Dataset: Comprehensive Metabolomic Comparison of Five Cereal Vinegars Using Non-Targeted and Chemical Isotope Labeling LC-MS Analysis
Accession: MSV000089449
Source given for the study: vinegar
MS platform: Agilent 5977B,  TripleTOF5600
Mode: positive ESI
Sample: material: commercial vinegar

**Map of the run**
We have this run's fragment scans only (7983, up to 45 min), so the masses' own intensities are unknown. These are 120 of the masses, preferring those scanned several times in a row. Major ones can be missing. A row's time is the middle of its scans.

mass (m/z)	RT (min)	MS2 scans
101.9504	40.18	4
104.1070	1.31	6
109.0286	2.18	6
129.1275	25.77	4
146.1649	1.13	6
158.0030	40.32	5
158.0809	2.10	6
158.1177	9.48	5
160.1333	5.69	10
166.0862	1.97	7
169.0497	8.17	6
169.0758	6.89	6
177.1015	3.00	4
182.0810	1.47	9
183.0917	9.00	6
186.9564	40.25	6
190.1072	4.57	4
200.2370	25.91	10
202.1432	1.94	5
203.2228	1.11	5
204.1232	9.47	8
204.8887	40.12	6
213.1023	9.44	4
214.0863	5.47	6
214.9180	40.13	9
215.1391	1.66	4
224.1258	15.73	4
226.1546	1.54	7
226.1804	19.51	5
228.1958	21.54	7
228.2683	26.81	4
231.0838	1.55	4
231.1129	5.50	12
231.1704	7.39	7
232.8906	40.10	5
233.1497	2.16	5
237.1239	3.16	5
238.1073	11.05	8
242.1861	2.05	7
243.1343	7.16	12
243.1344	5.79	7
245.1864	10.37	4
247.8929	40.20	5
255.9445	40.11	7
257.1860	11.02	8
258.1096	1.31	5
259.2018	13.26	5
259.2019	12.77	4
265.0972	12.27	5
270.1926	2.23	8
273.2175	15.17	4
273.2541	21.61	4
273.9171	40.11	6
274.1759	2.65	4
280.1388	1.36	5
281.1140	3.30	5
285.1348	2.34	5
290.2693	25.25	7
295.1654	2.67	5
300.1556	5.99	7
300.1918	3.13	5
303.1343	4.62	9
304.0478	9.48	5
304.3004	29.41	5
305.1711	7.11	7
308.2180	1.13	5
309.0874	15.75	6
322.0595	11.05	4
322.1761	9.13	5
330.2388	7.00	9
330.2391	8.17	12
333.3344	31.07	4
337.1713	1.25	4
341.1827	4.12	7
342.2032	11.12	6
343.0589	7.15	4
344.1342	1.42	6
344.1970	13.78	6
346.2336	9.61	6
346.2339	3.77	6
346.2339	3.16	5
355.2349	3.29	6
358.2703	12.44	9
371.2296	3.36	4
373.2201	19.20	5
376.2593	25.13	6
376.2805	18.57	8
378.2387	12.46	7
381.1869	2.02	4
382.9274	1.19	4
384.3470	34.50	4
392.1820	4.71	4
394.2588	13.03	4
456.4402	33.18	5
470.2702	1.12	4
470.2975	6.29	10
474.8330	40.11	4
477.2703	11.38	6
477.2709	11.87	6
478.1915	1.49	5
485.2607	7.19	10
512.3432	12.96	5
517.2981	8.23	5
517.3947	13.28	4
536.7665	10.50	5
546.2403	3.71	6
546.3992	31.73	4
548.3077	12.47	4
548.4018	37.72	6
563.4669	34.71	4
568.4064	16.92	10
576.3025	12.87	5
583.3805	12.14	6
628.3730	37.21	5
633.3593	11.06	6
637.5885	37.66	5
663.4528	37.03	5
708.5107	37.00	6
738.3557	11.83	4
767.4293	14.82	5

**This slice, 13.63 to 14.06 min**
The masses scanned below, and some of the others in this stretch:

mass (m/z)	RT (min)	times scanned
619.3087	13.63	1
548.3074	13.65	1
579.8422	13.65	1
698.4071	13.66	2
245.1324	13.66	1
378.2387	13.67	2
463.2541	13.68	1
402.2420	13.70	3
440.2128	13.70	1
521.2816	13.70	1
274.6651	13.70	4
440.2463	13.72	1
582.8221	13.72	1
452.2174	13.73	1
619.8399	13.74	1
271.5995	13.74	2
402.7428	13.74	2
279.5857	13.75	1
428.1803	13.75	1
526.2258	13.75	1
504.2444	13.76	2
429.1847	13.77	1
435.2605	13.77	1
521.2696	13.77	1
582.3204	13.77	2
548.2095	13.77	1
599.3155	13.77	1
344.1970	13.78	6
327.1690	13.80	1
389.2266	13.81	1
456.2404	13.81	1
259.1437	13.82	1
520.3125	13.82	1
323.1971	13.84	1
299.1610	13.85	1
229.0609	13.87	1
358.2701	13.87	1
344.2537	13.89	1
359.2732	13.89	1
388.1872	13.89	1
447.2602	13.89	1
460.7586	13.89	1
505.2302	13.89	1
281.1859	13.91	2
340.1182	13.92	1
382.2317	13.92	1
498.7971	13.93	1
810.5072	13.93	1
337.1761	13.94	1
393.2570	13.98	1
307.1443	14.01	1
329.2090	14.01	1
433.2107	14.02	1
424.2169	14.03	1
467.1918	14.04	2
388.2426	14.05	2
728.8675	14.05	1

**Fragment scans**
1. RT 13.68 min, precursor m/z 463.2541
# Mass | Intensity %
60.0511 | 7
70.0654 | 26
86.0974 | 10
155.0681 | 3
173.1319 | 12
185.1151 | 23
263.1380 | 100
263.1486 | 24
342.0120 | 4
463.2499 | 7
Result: C23H35N4O6+; most likely C23H34N4O6 as [M+H]+. No structure assigned. Likely class: Polypeptides.
Candidates for C23H34N4O6 [M+H]+, with the chance of each: CCC(C)C(N)C(=O)NC(CO)C(=O)N1CCCC1C(=O)NC(Cc1ccccc1)C(=O)O (in silico) 0.05 | CC(C)CC(N)C(=O)NC(CO)C(=O)N1CCCC1C(=O)NC(Cc1ccccc1)C(=O)O (in silico) 0.05 | something else 0.90
Assigned peaks: 263.1486 C12H23O6+ | 263.1380 C14H19N2O3+ | 173.1319 C13H17+ | 86.0974 C5H12N+ | 70.0654 C4H8N+

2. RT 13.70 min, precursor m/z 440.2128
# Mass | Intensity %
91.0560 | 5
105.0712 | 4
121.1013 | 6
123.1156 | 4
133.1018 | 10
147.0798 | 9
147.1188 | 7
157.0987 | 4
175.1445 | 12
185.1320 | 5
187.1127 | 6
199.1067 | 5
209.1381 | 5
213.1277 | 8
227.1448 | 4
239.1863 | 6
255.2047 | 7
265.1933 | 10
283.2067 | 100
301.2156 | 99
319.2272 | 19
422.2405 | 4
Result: Fragments with one fitting formula: 133.1018 C10H13+, 121.1013 C9H13+.

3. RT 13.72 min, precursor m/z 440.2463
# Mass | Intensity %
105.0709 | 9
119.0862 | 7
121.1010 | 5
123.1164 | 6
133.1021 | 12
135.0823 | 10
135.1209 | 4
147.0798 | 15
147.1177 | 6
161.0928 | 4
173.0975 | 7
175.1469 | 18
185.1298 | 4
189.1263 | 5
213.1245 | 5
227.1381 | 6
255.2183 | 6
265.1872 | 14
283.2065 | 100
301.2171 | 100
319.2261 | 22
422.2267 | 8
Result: C23H38NO5S+; most likely C23H37NO5S as [M+H]+. No structure assigned.
Candidates for C23H37NO5S [M+H]+, with the chance of each: LTE4, CCCCCC=CCC=CC=CC=CC(SCC(N)C(=O)O)C(O)CCCC(=O)O 0.15 | something else 0.85
Assigned peaks: 319.2261 C20H31O3+ | 301.2171 C20H29O2+ | 283.2065 C20H27O+ | 173.0975 C12H13O+ | 147.1177 C11H15+ | 147.0798 C10H11O+ | 133.1021 C10H13+ | 123.1164 C9H15+ | 121.1010 C9H13+ | 119.0862 C9H11+ | 105.0709 C8H9+

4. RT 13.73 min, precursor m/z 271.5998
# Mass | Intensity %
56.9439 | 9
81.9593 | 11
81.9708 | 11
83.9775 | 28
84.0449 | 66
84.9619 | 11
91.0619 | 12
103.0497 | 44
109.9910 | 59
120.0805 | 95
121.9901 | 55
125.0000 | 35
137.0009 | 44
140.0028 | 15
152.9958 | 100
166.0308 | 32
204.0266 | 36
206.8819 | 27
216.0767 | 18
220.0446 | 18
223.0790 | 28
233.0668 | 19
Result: No annotation.

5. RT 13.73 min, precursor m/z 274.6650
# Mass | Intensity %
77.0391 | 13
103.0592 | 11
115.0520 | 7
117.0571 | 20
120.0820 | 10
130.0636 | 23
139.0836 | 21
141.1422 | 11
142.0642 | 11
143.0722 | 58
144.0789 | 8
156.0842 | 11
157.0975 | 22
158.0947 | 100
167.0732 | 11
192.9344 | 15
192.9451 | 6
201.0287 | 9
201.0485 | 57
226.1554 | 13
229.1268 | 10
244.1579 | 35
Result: Not annotated.

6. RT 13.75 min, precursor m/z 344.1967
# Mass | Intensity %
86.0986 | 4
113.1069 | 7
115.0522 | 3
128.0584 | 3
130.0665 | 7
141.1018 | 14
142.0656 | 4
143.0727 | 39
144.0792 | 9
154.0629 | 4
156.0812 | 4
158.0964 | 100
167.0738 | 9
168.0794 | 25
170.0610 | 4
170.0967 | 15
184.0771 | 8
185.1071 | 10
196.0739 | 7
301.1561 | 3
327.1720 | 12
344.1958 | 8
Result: C19H26N3O3+; most likely C19H25N3O3 as [M+H]+. No structure assigned.
Candidates for C19H25N3O3 [M+H]+, with the chance of each: CC(C)CC(NC(=O)C1Cc2c([nH]c3ccccc23)C(C)N1)C(=O)O (in silico) 0.08 | CCC(C)C(NC(=O)C1Cc2c([nH]c3ccccc23)C(C)N1)C(=O)O (in silico) 0.05 | something else 0.87
Assigned peaks: 344.1958 C19H26N3O3+ (precursor) | 327.1720 C19H23N2O3+ (NH3 lost) | 185.1071 C12H13N2+ | 184.0771 C12H10NO+ | 170.0967 C12H12N+ | 168.0794 C9H12O3+• | 158.0964 C11H12N+ | 156.0812 C11H10N+ | 143.0727 C10H9N+• | 142.0656 C10H8N+ | 141.1018 C7H13N2O+ | 130.0665 C9H8N+ | 113.1069 C6H13N2+

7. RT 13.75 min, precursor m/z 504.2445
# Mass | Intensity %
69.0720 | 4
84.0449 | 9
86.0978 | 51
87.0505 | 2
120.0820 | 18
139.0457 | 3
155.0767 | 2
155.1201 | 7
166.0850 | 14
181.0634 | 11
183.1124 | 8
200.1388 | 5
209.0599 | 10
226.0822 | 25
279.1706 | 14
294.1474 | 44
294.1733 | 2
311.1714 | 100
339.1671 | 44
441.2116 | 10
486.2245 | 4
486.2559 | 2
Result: C24H34N5O7+; most likely C24H33N5O7 as [M+H]+. No structure assigned.
Assigned peaks: 441.2116 C23H29N4O5+ (CH5NO2 lost) | 339.1671 C15H23N4O5+ | 311.1714 C14H23N4O4+ | 279.1706 C15H23N2O3+ | 226.0822 C9H12N3O4+ | 209.0599 C14H9O2+ | 200.1388 C9H18N3O2+ | 183.1124 C9H15N2O2+ | 181.0634 C11H7N3+• | 120.0820 C8H10N+ | 86.0978 C5H12N+ | 84.0449 C4H6NO+

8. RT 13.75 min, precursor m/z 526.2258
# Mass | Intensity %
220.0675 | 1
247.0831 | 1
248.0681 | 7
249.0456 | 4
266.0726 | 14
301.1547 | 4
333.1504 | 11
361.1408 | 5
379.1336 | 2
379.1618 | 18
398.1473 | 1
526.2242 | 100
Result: Appears at about the same time as scan 7, and together they fit one molecule, C24H33N5O7, as [M+H]+ there and [M+Na]+ here. That would make the ion C24H33N5NaO7+.
Assigned peaks: 526.2242 C24H33N5NaO7+ (precursor) | 379.1336 C15H22N3NaO7+• | 220.0675 C5H10N5O5+

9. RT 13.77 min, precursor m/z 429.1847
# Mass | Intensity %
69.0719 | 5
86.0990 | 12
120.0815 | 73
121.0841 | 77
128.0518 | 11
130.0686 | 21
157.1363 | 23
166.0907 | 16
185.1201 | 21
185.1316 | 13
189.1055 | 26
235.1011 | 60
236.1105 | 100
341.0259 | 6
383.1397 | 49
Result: Ion formula C22H26N3O6+; adduct and structure open. What was isolated is the M+1 isotope of that ion.

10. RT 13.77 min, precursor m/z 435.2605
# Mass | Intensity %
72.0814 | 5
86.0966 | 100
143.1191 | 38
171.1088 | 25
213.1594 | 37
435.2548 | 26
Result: C22H35N4O5+; most likely C22H34N4O5 as [M+H]+. No structure assigned. A better scan would help confirm this.
Candidates for C22H34N4O5 [M+H]+, with the chance of each: CC(C)CC(NC(=O)CNC(=O)C(N)C(C)C)C(=O)NC(Cc1ccccc1)C(=O)O (in silico) 0.13 | something else 0.87
Assigned peaks: 213.1594 C11H21N2O2+ | 143.1191 C7H15N2O+ | 86.0966 C5H12N+ | 72.0814 C4H10N+

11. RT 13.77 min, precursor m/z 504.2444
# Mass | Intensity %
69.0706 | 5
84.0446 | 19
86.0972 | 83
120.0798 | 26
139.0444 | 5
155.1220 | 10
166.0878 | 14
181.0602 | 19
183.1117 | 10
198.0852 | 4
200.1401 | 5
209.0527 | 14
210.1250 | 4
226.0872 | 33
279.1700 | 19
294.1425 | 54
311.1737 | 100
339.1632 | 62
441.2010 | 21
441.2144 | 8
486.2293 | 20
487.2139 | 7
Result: C24H34N5O7+; most likely C24H33N5O7 as [M+H]+. No structure assigned.
Assigned peaks: 441.2144 C23H29N4O5+ (CH5NO2 lost) | 339.1632 C22H19N4+ | 294.1425 C9H20N5O6+ | 279.1700 C15H23N2O3+ | 226.0872 C14H12NO2+ | 209.0527 C4H9N4O6+ | 200.1401 C9H18N3O2+ | 181.0602 C8H9N2O3+ | 166.0878 C9H12NO2+ | 86.0972 C5H12N+ | 84.0446 C4H6NO+ | 69.0706 C5H9+

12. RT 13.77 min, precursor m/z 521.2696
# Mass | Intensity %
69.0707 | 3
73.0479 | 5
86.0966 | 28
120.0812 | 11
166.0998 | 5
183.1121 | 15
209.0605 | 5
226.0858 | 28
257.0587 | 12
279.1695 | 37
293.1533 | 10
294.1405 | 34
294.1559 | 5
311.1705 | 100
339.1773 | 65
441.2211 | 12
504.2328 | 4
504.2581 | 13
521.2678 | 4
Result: Appears at about the same time as scan 7, and the two masses fit one molecule, C24H33N5O7, as [M+H]+ there and [M+NH4]+ here. So this ion is probably C24H37N6O7+.
Assigned peaks: 521.2678 C24H37N6O7+ (precursor) | 441.2211 C19H31N5O7+• | 339.1773 C14H23N6O4+ | 311.1705 C14H23N4O4+ | 294.1405 C9H20N5O6+ | 293.1533 C20H21O2+ | 226.0858 C14H12NO2+ | 209.0605 C14H9O2+ | 120.0812 C8H10N+ | 86.0966 C5H12N+

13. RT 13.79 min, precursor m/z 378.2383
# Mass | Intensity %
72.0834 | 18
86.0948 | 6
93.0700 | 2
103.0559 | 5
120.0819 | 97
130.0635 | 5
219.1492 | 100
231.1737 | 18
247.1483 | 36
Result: [M+H]+ of C20H31N3O4; a weak lead is Phe-Leu-Val, CC(C)CC(NC(=O)C(N)Cc1ccccc1)C(=O)NC(C(=O)O)C(C)C or something close to it.
Assigned peaks: 247.1483 C19H19+ | 231.1737 C16H23O+ | 219.1492 C13H19N2O+ | 120.0819 C8H10N+

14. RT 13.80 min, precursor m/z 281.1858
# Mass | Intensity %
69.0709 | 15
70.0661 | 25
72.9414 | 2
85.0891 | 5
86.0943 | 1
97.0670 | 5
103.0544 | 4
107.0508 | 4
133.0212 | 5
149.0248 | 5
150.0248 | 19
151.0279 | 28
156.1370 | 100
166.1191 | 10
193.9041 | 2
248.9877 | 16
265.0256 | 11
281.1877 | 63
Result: Tentative composition C15H25N2O3+.

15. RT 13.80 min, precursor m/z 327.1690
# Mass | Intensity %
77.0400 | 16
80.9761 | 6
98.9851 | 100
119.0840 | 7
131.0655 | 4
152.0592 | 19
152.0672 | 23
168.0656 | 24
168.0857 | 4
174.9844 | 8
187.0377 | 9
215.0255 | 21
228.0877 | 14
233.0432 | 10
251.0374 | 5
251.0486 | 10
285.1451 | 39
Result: Comes out with scan 6, and together they fit one molecule, C19H25N3O3, as [M+H]+ there and [M+H-NH3]+ here. So this ion is probably C19H23N2O3+.

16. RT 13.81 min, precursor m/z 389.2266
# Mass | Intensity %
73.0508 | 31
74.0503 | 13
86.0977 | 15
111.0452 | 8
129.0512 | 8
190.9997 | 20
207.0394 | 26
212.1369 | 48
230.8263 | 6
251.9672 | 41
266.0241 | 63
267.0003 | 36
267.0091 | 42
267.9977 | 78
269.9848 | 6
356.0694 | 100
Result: Fragments with one fitting formula: 111.0452 C6H7O2+, 86.0977 C5H12N+.

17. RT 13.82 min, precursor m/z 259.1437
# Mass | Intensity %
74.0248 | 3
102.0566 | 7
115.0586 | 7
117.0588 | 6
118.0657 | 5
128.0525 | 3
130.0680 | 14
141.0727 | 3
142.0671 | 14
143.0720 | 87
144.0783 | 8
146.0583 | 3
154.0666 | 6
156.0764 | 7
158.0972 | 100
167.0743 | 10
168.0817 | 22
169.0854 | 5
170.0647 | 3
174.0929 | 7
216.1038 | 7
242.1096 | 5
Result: Mass differences fit C3H9NO2 to 168.0817. Fragments with one fitting formula: 158.0972 C11H12N+, 118.0657 C8H8N+.

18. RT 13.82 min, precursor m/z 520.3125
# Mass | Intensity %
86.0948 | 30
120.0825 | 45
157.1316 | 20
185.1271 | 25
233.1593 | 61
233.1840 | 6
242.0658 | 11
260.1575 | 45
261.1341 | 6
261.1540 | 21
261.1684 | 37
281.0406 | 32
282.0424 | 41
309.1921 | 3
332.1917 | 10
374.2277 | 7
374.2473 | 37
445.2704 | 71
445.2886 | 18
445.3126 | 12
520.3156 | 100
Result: Tentative composition C26H42N5O6+.
Candidates for C26H41N5O6 [M+H]+, with the chance of each: CCC(C)C(NC(=O)C(C)NC(=O)CNC(=O)C(N)Cc1ccccc1)C(=O)NC(CC(C)C)C(=O)O 0.10 | CCC(C)C(N)C(=O)NC(Cc1ccccc1)C(=O)NC(CC(C)C)C(=O)NCC(=O)NC(C)C(=O)O 0.05 | CC(C)CC(N)C(=O)NC(Cc1ccccc1)C(=O)NC(CC(C)C)C(=O)NC(C)C(=O)NCC(=O)O (in silico) 0.04 | something else 0.81
Assigned peaks: 520.3156 C26H42N5O6+ (precursor) | 445.2886 C20H39N5O6+• | 445.2704 C25H37N2O5+ (CH5N3O lost) | 374.2277 C17H32N3O6+ | 332.1917 C13H26N5O5+ | 309.1921 C15H25N4O3+ | 260.1575 C20H20+• | 242.0658 C10H12NO6+

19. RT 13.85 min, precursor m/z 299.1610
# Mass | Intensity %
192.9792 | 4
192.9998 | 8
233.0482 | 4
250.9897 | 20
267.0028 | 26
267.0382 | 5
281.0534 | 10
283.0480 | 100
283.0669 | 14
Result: Tentative composition C17H24NaO3+. Much of the strong signal is not assigned to this ion.

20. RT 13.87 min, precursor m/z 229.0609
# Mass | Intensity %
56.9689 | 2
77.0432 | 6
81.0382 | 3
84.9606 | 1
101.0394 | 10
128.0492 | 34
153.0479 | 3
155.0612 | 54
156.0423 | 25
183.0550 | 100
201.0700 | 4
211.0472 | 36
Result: C12H9N2O3+; most likely C12H8N2O3 as [M+H]+. No structure assigned.
Assigned peaks: 183.0550 C11H7N2O+ (CH2O2 lost) | 155.0612 C10H7N2+ (C2H2O3 lost) | 128.0492 C9H6N+ | 101.0394 C8H5+

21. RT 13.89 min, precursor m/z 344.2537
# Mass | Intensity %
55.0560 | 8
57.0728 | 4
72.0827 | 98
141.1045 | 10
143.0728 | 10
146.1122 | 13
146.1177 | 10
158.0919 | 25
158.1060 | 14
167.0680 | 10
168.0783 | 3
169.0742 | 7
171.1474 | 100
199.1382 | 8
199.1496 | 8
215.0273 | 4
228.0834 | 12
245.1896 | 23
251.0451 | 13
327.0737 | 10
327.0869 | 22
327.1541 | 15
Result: Tentative composition C17H34N3O4+. Much of the strong signal is not assigned to this ion.

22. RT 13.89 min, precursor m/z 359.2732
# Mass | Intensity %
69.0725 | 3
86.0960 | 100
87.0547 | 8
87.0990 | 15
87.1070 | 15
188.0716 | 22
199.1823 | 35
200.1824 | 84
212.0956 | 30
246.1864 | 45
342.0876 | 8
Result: C18H36N3O4+; most likely C18H35N3O4 as [M+H]+. No structure assigned. What was isolated is the M+1 isotope of that ion.

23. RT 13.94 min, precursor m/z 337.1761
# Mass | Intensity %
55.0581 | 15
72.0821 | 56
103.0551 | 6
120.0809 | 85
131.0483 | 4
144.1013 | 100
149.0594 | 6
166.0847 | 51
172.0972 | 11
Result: Level 3: related to the [M+H]+ ion of Glu-Val-Phe, CC(C)C(NC(=O)C(N)CCC(=O)O)C(=O)NC(Cc1ccccc1)C(=O)O, with -C2H3NO (-57.0215 Da). Ion C17H25N2O5+, neutral C17H24N2O5. Treat the relationship as a lead only.
Assigned peaks: 172.0972 C8H14NO3+ | 149.0594 C9H9O2+ | 144.1013 C7H14NO2+ | 131.0483 C9H7O+ | 120.0809 C8H10N+ | 72.0821 C4H10N+

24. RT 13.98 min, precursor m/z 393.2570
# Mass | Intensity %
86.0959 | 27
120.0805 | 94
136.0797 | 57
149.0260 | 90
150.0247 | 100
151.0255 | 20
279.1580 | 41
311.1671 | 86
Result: Fragments with one fitting formula: 120.0805 C8H10N+, 86.0959 C5H12N+. Ranked ion formulas (unconfirmed): C22H37N2O2S+ 0.12.

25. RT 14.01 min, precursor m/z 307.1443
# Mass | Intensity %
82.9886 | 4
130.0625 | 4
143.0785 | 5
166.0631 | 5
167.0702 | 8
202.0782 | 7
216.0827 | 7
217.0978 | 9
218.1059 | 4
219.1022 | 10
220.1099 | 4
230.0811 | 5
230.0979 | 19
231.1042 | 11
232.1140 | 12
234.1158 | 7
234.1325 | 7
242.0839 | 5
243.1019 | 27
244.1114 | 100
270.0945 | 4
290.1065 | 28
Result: C19H19N2O2+; most likely C19H18N2O2 as [M+H]+. No structure assigned.
Assigned peaks: 244.1114 C18H14N+ (CH5NO2 lost) | 232.1140 C17H14N+ (C2H5NO2 lost) | 231.1042 C17H13N+• | 230.0979 C17H12N+ (C2H7NO2 lost) | 217.0978 C12H13N2O2+ (C7H6 lost) | 216.0827 C16H10N+ (C3H9NO2 lost)

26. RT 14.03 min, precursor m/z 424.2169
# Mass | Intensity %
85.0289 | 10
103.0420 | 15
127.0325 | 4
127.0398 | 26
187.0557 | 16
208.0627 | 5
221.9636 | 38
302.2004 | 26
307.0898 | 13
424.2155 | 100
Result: Fragments with one fitting formula: 127.0398 C6H7O3+, 85.0289 C4H5O2+.

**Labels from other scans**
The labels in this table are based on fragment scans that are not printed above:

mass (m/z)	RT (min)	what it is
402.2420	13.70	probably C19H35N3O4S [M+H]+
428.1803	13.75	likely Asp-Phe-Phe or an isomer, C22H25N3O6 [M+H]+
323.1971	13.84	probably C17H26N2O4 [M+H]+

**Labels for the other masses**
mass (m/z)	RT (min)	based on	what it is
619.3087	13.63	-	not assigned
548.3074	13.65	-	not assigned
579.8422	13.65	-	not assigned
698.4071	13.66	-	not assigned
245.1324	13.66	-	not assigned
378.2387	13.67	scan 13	tentatively Phe-Leu-Val or an isomer, C20H31N3O4 [M+H]+
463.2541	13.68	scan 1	probably C23H34N4O6 [M+H]+
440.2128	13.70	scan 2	not assigned
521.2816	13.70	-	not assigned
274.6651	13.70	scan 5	not assigned
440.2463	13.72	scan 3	probably C23H37NO5S [M+H]+
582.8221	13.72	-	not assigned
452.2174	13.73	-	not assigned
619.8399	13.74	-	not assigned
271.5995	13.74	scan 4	not assigned
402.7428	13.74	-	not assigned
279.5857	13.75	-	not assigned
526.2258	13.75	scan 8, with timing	probably [M+Na]+ of the molecule that gives 504.2444 (C24H33N5O7)
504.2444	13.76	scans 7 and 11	probably C24H33N5O7 [M+H]+
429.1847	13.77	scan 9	perhaps an isotope peak of C22H26N3O6+
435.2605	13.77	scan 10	probably C22H34N4O5 [M+H]+
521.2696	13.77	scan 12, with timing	probably [M+NH4]+ of the molecule that gives 504.2444 (C24H33N5O7)
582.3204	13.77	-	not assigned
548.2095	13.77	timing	probably [M+2Na-H]+ of the molecule that gives 504.2444 (C24H33N5O7)
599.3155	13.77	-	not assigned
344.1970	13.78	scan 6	probably C19H25N3O3 [M+H]+
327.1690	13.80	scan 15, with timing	probably [M+H-NH3]+ of the molecule that gives 344.1970 (C19H25N3O3)
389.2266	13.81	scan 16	not assigned
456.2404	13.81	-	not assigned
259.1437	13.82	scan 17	not assigned
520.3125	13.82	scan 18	tentatively C26H42N5O6+
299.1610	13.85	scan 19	tentatively C17H24NaO3+ (the spectrum may be mixed)
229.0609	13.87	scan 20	probably C12H8N2O3 [M+H]+
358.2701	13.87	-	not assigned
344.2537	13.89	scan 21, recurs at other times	tentatively C17H34N3O4+ (the spectrum may be mixed) (perhaps background, or a peak's tail)
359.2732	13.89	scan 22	perhaps an isotope peak of C18H36N3O4+
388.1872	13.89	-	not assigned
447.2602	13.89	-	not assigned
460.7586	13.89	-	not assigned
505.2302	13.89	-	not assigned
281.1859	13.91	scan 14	tentatively C15H25N2O3+
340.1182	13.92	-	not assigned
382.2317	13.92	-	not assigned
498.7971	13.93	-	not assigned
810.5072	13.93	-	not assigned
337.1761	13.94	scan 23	probably C17H24N2O5 [M+H]+
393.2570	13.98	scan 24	not assigned
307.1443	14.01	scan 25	probably C19H18N2O2 [M+H]+
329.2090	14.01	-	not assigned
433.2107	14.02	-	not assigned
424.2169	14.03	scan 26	not assigned
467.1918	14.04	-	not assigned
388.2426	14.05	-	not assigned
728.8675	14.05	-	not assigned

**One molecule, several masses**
- At 13.76 min, 4 masses probably come from one molecule, C24H33N5O7: 504.2444 [M+H]+, 526.2258 [M+Na]+, 521.2696 [M+NH4]+ and 548.2095 [M+2Na-H]+.
- At 13.78 min, 2 masses probably come from one molecule, C19H25N3O3: 344.1970 [M+H]+ and 327.1690 [M+H-NH3]+.